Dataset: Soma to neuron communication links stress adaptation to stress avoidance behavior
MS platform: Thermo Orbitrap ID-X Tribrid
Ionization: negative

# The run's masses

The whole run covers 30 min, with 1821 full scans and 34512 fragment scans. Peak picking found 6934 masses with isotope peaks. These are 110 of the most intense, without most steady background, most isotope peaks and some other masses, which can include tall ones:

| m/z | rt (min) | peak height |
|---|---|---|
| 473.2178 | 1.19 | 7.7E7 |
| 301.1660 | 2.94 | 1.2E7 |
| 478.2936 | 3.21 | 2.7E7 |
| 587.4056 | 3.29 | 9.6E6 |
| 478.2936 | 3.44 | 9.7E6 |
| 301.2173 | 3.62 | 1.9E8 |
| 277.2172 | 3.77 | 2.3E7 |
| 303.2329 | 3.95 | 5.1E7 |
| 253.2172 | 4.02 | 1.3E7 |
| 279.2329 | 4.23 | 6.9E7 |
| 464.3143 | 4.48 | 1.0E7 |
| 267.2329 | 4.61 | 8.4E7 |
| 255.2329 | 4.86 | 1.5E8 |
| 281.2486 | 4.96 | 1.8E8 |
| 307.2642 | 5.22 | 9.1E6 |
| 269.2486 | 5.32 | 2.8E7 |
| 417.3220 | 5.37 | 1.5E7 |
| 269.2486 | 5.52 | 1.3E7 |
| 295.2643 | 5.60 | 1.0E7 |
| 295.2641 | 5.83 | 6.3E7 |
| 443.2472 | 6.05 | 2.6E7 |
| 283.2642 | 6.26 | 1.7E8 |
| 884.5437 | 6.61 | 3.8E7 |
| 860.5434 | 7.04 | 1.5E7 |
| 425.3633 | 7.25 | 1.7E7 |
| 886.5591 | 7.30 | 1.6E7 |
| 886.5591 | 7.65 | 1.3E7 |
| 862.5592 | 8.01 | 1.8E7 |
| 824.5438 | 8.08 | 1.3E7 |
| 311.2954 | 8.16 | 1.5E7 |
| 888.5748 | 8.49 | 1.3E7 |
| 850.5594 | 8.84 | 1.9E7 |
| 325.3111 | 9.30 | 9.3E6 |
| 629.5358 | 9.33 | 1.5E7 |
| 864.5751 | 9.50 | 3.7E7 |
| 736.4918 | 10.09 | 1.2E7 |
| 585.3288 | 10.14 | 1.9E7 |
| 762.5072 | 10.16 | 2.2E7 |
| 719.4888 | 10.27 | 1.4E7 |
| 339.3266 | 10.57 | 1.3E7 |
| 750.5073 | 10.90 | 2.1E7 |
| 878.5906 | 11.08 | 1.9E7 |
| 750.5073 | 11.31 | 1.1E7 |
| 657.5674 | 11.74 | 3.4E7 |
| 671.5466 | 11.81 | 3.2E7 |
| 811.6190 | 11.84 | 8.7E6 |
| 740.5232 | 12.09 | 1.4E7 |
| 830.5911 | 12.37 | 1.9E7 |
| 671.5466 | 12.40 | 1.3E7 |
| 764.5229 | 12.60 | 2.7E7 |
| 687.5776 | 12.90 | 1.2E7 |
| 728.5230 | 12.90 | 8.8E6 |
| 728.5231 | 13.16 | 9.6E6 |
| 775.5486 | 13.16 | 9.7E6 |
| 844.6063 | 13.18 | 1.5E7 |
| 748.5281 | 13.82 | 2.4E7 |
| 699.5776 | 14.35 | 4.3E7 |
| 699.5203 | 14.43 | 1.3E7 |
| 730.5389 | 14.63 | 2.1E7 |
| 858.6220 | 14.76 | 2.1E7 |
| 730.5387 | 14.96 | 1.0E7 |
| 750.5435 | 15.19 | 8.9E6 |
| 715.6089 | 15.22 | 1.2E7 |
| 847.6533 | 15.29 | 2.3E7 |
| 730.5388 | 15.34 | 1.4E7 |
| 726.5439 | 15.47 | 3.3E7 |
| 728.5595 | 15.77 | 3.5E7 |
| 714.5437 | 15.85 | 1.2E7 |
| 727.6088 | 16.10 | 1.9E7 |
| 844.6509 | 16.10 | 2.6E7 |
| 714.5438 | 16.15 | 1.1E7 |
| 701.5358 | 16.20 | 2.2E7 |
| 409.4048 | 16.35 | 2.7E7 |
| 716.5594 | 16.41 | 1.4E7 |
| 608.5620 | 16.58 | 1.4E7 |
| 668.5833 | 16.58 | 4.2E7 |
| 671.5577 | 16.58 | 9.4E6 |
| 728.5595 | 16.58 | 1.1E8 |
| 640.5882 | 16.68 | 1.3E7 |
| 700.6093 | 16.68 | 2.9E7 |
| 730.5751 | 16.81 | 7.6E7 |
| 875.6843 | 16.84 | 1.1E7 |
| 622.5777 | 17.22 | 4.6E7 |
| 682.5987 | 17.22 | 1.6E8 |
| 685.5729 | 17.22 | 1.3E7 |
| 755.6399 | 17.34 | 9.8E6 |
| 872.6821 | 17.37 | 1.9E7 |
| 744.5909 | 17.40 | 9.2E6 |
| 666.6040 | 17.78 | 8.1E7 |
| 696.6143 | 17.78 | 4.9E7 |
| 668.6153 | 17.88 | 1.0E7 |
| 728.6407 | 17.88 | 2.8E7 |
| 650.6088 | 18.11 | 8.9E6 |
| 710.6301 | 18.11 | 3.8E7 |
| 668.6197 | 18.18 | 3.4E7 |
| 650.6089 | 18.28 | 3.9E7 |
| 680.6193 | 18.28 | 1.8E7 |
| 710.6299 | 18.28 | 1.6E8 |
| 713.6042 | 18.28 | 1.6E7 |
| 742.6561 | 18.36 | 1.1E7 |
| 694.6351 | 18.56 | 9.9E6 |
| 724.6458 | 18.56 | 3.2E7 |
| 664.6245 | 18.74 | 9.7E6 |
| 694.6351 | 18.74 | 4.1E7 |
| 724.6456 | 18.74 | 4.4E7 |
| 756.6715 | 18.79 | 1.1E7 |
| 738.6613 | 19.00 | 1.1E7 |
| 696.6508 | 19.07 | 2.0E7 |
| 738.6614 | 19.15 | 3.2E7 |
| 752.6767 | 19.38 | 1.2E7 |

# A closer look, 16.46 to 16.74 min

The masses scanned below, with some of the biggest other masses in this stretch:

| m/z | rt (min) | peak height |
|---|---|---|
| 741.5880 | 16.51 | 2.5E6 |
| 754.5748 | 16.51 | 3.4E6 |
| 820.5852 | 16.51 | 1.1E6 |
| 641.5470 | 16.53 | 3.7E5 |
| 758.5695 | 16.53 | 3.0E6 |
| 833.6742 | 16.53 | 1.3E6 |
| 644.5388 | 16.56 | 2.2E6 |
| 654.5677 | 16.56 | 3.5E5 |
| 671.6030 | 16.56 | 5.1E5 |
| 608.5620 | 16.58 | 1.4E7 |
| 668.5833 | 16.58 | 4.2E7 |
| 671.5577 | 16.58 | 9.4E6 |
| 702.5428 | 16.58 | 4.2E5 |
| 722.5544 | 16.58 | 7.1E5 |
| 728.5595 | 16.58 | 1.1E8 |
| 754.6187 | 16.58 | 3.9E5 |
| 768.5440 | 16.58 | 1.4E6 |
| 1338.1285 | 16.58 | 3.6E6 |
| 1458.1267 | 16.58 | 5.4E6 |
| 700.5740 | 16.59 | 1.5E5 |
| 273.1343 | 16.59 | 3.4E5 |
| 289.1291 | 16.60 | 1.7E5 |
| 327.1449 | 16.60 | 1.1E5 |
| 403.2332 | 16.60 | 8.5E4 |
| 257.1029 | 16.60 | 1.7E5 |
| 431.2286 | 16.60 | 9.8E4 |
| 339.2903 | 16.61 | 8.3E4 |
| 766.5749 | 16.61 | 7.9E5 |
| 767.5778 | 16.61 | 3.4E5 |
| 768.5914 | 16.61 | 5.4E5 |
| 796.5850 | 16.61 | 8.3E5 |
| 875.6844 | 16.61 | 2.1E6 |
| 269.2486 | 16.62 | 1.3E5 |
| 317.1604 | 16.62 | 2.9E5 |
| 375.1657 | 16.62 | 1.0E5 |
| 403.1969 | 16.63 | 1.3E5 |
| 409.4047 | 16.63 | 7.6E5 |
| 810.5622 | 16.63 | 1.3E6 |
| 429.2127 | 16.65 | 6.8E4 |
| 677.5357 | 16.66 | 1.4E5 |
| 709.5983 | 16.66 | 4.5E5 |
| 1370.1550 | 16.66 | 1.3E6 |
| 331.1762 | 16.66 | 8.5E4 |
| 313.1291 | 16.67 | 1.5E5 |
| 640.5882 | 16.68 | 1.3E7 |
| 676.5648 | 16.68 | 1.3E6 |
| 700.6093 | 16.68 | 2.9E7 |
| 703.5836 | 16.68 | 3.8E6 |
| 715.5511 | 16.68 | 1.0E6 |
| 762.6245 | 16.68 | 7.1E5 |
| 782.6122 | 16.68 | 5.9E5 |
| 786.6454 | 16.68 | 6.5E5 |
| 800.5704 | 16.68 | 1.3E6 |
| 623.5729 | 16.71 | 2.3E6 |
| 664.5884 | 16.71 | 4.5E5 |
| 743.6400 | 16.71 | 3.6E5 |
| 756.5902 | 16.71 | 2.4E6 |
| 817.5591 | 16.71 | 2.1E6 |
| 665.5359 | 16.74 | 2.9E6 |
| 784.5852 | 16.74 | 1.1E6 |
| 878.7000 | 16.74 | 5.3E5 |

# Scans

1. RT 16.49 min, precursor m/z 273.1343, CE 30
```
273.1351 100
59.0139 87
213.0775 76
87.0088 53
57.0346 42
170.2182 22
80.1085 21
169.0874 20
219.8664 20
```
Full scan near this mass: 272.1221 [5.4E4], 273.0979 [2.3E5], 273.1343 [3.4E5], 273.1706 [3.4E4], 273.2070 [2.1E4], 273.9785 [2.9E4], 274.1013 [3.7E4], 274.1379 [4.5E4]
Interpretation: The ion is C13H21O6-. Confidence 1.00.
Assigned peaks: 57.0346 C3H5O-; 59.0139 C2H3O2-; 87.0088 C3H3O3-; 169.0874 C9H13O3-; 213.0775 C10H13O5-; 273.1351 C13H21O6- precursor

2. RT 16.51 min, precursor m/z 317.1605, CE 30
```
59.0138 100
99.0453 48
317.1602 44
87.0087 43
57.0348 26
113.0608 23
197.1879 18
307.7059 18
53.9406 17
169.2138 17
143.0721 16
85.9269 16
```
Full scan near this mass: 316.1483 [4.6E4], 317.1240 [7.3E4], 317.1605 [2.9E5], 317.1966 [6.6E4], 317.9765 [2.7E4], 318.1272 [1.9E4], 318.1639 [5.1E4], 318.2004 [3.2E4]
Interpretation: The ion is C15H25O7-. Confidence 0.92.
Assigned peaks: 57.0348 C3H5O-; 59.0138 C2H3O2-; 87.0087 C3H3O3-; 99.0453 C5H7O2-; 113.0608 C6H9O2-; 143.0721 C7H11O3-; 317.1602 C15H25O7- precursor

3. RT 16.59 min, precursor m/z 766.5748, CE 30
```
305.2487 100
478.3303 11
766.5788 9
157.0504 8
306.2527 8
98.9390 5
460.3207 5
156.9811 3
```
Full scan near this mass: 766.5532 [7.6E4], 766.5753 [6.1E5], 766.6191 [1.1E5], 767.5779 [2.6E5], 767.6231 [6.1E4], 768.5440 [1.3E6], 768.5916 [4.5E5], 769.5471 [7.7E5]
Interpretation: Ion C44H81NO7P-, likely [M-H]- of C44H82NO7P; structure open. Confidence 0.95. Class: Glycerophospholipids.
Assigned peaks: 157.0504 C7H9O4-; 305.2487 C20H33O2-; 460.3207 C24H47NO5P-; 478.3303 C24H49NO6P-; 766.5788 C44H81NO7P- precursor

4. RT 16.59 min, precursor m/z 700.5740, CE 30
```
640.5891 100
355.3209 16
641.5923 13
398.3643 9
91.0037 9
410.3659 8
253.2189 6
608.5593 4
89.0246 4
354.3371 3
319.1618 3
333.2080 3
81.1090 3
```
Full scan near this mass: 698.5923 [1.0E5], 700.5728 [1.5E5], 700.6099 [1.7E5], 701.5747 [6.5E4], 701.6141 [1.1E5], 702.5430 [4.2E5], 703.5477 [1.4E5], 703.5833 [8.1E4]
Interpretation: Ion formula probably C40H78NO8-. Confidence 0.51. The spectrum may be mixed.
Assigned peaks: 91.0037 C2H3O4-; 355.3209 C22H43O3-; 398.3643 C24H48NO3-

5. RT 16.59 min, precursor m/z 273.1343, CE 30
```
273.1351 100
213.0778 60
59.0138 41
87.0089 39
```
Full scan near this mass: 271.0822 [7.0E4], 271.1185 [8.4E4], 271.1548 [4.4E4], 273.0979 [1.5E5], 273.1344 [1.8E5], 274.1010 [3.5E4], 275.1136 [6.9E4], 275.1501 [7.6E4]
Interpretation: The ion is C13H21O6-. Confidence 0.99.
Assigned peaks: 59.0138 C2H3O2-; 87.0089 C3H3O3-; 213.0778 C10H13O5-; 273.1351 C13H21O6- precursor

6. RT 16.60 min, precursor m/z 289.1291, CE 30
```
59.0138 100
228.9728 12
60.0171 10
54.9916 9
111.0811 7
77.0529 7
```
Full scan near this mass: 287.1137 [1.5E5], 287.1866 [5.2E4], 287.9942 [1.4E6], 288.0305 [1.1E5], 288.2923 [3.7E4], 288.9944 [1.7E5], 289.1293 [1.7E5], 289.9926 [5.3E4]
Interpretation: Ion formula probably C13H21O7-. This scan alone may not settle the call. Confidence 0.81. The spectrum may be mixed.
Assigned peaks: 59.0138 C2H3O2-; 111.0811 C7H11O-

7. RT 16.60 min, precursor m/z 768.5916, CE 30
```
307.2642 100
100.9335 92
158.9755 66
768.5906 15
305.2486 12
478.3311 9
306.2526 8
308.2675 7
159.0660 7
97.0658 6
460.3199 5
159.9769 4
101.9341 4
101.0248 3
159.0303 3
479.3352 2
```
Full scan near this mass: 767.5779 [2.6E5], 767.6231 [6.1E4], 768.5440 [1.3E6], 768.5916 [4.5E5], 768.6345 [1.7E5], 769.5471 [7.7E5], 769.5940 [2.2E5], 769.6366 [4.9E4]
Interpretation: Ion C44H83NO7P-, likely [M-H]- of C44H84NO7P; structure open. Some main peaks are unassigned, so the spectrum may be mixed. The spectrum may be mixed.

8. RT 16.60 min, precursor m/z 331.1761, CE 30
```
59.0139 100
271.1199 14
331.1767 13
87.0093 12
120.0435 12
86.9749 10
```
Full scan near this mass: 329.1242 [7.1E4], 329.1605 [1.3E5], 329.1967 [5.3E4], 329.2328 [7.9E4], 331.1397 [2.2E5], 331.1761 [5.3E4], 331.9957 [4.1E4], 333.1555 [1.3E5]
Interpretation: Ion formula probably C16H27O7-. Confidence 0.85. The spectrum may be mixed.
Assigned peaks: 59.0139 C2H3O2-; 87.0093 C3H3O3-; 331.1767 C16H27O7- precursor

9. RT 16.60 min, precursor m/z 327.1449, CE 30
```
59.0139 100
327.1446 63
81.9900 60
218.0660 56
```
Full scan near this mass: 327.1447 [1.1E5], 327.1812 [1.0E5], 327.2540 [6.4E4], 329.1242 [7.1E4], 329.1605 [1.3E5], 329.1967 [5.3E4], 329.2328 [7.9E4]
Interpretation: The ion is C16H23O7-. This scan alone may not settle the call. Confidence 0.91. The spectrum may be mixed.
Assigned peaks: 59.0139 C2H3O2-; 327.1446 C16H23O7- precursor

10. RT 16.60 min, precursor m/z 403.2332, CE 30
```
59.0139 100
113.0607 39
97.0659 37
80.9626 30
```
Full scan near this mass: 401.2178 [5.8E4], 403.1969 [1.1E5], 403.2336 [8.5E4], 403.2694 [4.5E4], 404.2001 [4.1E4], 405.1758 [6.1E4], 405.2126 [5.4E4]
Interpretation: The ion is C20H35O8-. Confidence 0.91.
Assigned peaks: 59.0139 C2H3O2-; 97.0659 C6H9O-; 113.0607 C6H9O2-

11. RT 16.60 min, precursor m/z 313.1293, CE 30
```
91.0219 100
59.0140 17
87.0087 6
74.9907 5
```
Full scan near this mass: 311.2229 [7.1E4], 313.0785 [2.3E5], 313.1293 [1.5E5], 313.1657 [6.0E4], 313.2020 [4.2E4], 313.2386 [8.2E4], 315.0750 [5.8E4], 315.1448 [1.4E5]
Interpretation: Ion formula probably C15H21O7-. This ion alone may not settle the call. Some main peaks are unassigned, so the spectrum may be mixed. The spectrum may be mixed.

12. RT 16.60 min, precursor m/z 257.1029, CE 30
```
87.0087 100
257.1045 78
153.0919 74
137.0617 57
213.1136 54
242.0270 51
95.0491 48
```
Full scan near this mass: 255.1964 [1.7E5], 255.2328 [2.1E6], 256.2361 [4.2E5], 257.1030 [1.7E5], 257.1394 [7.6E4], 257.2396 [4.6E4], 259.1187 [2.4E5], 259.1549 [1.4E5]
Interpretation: Ion formula probably C12H17O6-. Confidence 0.82.
Assigned peaks: 87.0087 C3H3O3-; 137.0617 C8H9O2-; 153.0919 C9H13O2-; 213.1136 C11H17O4-; 257.1045 C12H17O6- precursor

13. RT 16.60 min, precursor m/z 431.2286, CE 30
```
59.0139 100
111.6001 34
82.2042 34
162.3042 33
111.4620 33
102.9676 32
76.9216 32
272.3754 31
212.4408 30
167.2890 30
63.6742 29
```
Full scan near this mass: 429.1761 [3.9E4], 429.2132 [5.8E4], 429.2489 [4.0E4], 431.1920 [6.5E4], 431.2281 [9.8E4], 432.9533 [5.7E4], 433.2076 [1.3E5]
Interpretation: The ion is C21H35O9-. This scan alone may not settle the call. Some main peaks are unassigned, so the spectrum may be mixed.

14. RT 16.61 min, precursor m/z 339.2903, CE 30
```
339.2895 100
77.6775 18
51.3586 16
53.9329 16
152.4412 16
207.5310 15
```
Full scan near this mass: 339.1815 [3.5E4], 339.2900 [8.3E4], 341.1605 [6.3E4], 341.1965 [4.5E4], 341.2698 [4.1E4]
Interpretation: The ion is C21H39O3-. This scan alone may not settle the call.

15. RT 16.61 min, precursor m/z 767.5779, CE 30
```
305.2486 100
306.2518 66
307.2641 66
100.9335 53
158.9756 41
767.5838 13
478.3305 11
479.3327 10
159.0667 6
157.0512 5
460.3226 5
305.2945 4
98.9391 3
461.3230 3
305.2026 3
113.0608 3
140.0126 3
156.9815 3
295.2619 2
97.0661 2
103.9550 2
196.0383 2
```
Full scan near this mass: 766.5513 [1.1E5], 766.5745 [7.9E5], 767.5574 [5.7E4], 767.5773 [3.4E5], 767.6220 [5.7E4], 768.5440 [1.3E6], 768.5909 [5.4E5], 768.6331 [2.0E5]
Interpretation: Tentatively the lipid PC O-36:4 (C44H82NO7P, [M-H]-). The selected precursor is its M+1 isotope peak. Confidence 0.67.

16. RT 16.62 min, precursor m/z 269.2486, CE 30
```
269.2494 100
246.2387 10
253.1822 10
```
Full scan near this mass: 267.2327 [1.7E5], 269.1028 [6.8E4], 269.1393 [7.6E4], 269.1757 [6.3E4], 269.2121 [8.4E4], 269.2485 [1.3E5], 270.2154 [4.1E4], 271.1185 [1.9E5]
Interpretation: Ion formula probably C17H33O2-. This scan alone may not settle the call. The spectrum may be mixed.

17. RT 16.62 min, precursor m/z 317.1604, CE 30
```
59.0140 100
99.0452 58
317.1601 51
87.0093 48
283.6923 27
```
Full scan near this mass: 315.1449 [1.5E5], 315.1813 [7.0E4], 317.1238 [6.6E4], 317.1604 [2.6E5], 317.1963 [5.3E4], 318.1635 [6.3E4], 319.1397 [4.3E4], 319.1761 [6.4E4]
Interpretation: The ion is C15H25O7-. Confidence 0.93.
Assigned peaks: 59.0140 C2H3O2-; 87.0093 C3H3O3-; 99.0452 C5H7O2-; 317.1601 C15H25O7- precursor

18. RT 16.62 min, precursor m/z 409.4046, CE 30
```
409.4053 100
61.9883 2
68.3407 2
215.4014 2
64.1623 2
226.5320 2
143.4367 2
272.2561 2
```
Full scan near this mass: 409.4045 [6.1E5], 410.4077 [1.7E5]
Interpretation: The ion is C27H53O2-. This scan alone may not settle the call.

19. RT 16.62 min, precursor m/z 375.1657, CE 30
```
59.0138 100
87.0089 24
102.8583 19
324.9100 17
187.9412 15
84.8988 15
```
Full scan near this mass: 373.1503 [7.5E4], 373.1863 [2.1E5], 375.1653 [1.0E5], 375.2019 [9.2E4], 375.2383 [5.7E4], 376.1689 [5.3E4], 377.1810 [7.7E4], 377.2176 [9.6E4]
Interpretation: No confident match or formula. The spectrum may be mixed.

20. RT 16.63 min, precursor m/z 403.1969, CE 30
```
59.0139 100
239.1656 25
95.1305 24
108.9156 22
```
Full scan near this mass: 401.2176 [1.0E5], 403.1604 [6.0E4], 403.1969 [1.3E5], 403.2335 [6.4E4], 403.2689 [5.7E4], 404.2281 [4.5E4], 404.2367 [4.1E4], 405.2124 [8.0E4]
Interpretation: Ion formula probably C19H31O9-. Confidence 0.77. The spectrum may be mixed.
Assigned peaks: 59.0139 C2H3O2-; 239.1656 C14H23O3-

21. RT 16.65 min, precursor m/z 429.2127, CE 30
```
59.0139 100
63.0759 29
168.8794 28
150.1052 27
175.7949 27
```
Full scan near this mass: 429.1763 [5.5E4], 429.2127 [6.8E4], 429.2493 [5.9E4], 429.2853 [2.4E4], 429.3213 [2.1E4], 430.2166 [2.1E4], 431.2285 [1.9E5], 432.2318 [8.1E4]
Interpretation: Ion formula probably C21H33O9-. This scan alone may not settle the call. Confidence 0.83. The spectrum may be mixed.
Assigned peaks: 59.0139 C2H3O2-; 150.1052 C10H14O-•

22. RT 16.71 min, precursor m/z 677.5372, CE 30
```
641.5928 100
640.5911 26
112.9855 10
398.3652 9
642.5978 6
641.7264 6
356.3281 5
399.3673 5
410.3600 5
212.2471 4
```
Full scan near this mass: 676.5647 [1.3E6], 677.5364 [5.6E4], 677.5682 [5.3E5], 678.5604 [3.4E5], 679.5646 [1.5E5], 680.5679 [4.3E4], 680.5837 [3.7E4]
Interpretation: Reads as inorganic or metal-containing ion. Confidence 0.80. The spectrum may be mixed.

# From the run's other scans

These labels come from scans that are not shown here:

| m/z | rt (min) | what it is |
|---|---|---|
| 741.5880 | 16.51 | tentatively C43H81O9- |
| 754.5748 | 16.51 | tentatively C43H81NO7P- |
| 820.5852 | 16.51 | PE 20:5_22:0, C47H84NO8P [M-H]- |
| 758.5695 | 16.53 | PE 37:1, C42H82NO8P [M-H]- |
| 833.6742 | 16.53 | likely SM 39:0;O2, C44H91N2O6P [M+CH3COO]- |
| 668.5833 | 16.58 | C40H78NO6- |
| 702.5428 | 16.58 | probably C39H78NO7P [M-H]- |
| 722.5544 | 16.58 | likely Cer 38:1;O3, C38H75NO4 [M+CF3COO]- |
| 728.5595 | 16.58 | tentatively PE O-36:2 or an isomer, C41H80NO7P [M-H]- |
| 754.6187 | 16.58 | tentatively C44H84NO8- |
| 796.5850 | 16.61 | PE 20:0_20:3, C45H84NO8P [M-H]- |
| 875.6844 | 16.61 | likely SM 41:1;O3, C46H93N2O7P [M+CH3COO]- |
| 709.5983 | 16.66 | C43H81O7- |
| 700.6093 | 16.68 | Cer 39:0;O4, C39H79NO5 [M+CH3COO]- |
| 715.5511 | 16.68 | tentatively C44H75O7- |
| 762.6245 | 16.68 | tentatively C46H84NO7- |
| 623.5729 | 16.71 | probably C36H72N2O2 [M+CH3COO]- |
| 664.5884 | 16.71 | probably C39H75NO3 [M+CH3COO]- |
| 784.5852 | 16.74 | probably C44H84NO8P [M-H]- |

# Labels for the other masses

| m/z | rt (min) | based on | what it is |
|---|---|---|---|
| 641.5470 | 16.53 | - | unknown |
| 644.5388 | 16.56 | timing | probably [M+Cl]- of the molecule that gives 722.5544 (likely Cer 38:1;O3) |
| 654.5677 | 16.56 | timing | probably [M+HCOO]- of the molecule that gives 722.5544 (likely Cer 38:1;O3) |
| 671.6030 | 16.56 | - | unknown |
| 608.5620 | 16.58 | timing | probably [M-H]- of the molecule that gives 722.5544 (likely Cer 38:1;O3) |
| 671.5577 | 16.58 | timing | probably [M+NO3]- of the molecule that gives 722.5544 (likely Cer 38:1;O3) |
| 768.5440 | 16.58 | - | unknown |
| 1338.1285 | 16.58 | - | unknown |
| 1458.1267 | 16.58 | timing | probably [2M-H]- of the molecule that gives 728.5595 (tentatively PE O-36:2 or an isomer) |
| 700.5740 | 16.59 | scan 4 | tentatively C40H78NO8- (the spectrum may be mixed) |
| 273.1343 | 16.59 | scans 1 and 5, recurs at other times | C13H21O6- (perhaps background, or a peak's tail) |
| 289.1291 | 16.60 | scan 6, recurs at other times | tentatively C13H21O7- (the spectrum may be mixed) (perhaps background, or a peak's tail) |
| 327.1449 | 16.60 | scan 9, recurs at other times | probably C16H23O7- (the spectrum may be mixed) (perhaps background, or a peak's tail) |
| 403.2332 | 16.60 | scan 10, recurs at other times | C20H35O8- (perhaps background, or a peak's tail) |
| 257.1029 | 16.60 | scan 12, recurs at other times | tentatively C12H17O6- (perhaps background, or a peak's tail) |
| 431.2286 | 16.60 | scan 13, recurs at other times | probably C21H35O9- (the spectrum may be mixed) (perhaps background, or a peak's tail) |
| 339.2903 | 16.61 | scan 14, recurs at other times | probably C21H39O3- (perhaps background, or a peak's tail) |
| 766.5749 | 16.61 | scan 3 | probably C44H82NO7P [M-H]- |
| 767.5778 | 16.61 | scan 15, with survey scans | probably an isotope peak of 766.5749 |
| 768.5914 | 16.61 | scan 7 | probably C44H84NO7P [M-H]- (the spectrum may be mixed) |
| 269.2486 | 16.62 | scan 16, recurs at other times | tentatively C17H33O2- (the spectrum may be mixed) (perhaps background, or a peak's tail) |
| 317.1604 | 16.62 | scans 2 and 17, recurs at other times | C15H25O7- (perhaps background, or a peak's tail) |
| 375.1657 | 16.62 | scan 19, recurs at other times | unknown (perhaps background, or a peak's tail) |
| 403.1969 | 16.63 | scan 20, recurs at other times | tentatively C19H31O9- (the spectrum may be mixed) (perhaps background, or a peak's tail) |
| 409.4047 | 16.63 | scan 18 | probably C27H53O2- |
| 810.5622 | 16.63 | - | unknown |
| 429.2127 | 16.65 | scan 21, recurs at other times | tentatively C21H33O9- (the spectrum may be mixed) (perhaps background, or a peak's tail) |
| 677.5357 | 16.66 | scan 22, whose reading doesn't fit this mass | unknown |
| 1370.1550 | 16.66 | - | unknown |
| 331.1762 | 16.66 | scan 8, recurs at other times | tentatively C16H27O7- (the spectrum may be mixed) (perhaps background, or a peak's tail) |
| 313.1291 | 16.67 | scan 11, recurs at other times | tentatively C15H21O7- (the spectrum may be mixed) (perhaps background, or a peak's tail) |
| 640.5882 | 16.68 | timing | probably [M-H]- of the molecule that gives 700.6093 (Cer 39:0;O4) |
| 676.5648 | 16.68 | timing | probably [M+Cl]- of the molecule that gives 700.6093 (Cer 39:0;O4) |
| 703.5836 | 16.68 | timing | probably [M+NO3]- of the molecule that gives 700.6093 (Cer 39:0;O4) |
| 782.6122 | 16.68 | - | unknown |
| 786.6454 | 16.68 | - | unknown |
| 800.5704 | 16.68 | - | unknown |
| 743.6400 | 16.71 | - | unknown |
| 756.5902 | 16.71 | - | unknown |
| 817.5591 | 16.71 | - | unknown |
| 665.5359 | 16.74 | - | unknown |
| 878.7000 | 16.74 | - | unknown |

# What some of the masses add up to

- At 16.58 min, 5 masses probably come from one molecule, likely Cer 38:1;O3 (C38H75NO4): 722.5544 [M+CF3COO]-, 608.5620 [M-H]-, 654.5677 [M+HCOO]-, 644.5388 [M+Cl]- and 671.5577 [M+NO3]-.
- At 16.58 min, 2 masses probably come from one molecule, tentatively PE O-36:2 or an isomer (C41H80NO7P): 728.5595 [M-H]- and 1458.1267 [2M-H]-.
- At 16.68 min, 4 masses probably come from one molecule, Cer 39:0;O4 (C39H79NO5): 700.6093 [M+CH3COO]-, 640.5882 [M-H]-, 676.5648 [M+Cl]- and 703.5836 [M+NO3]-.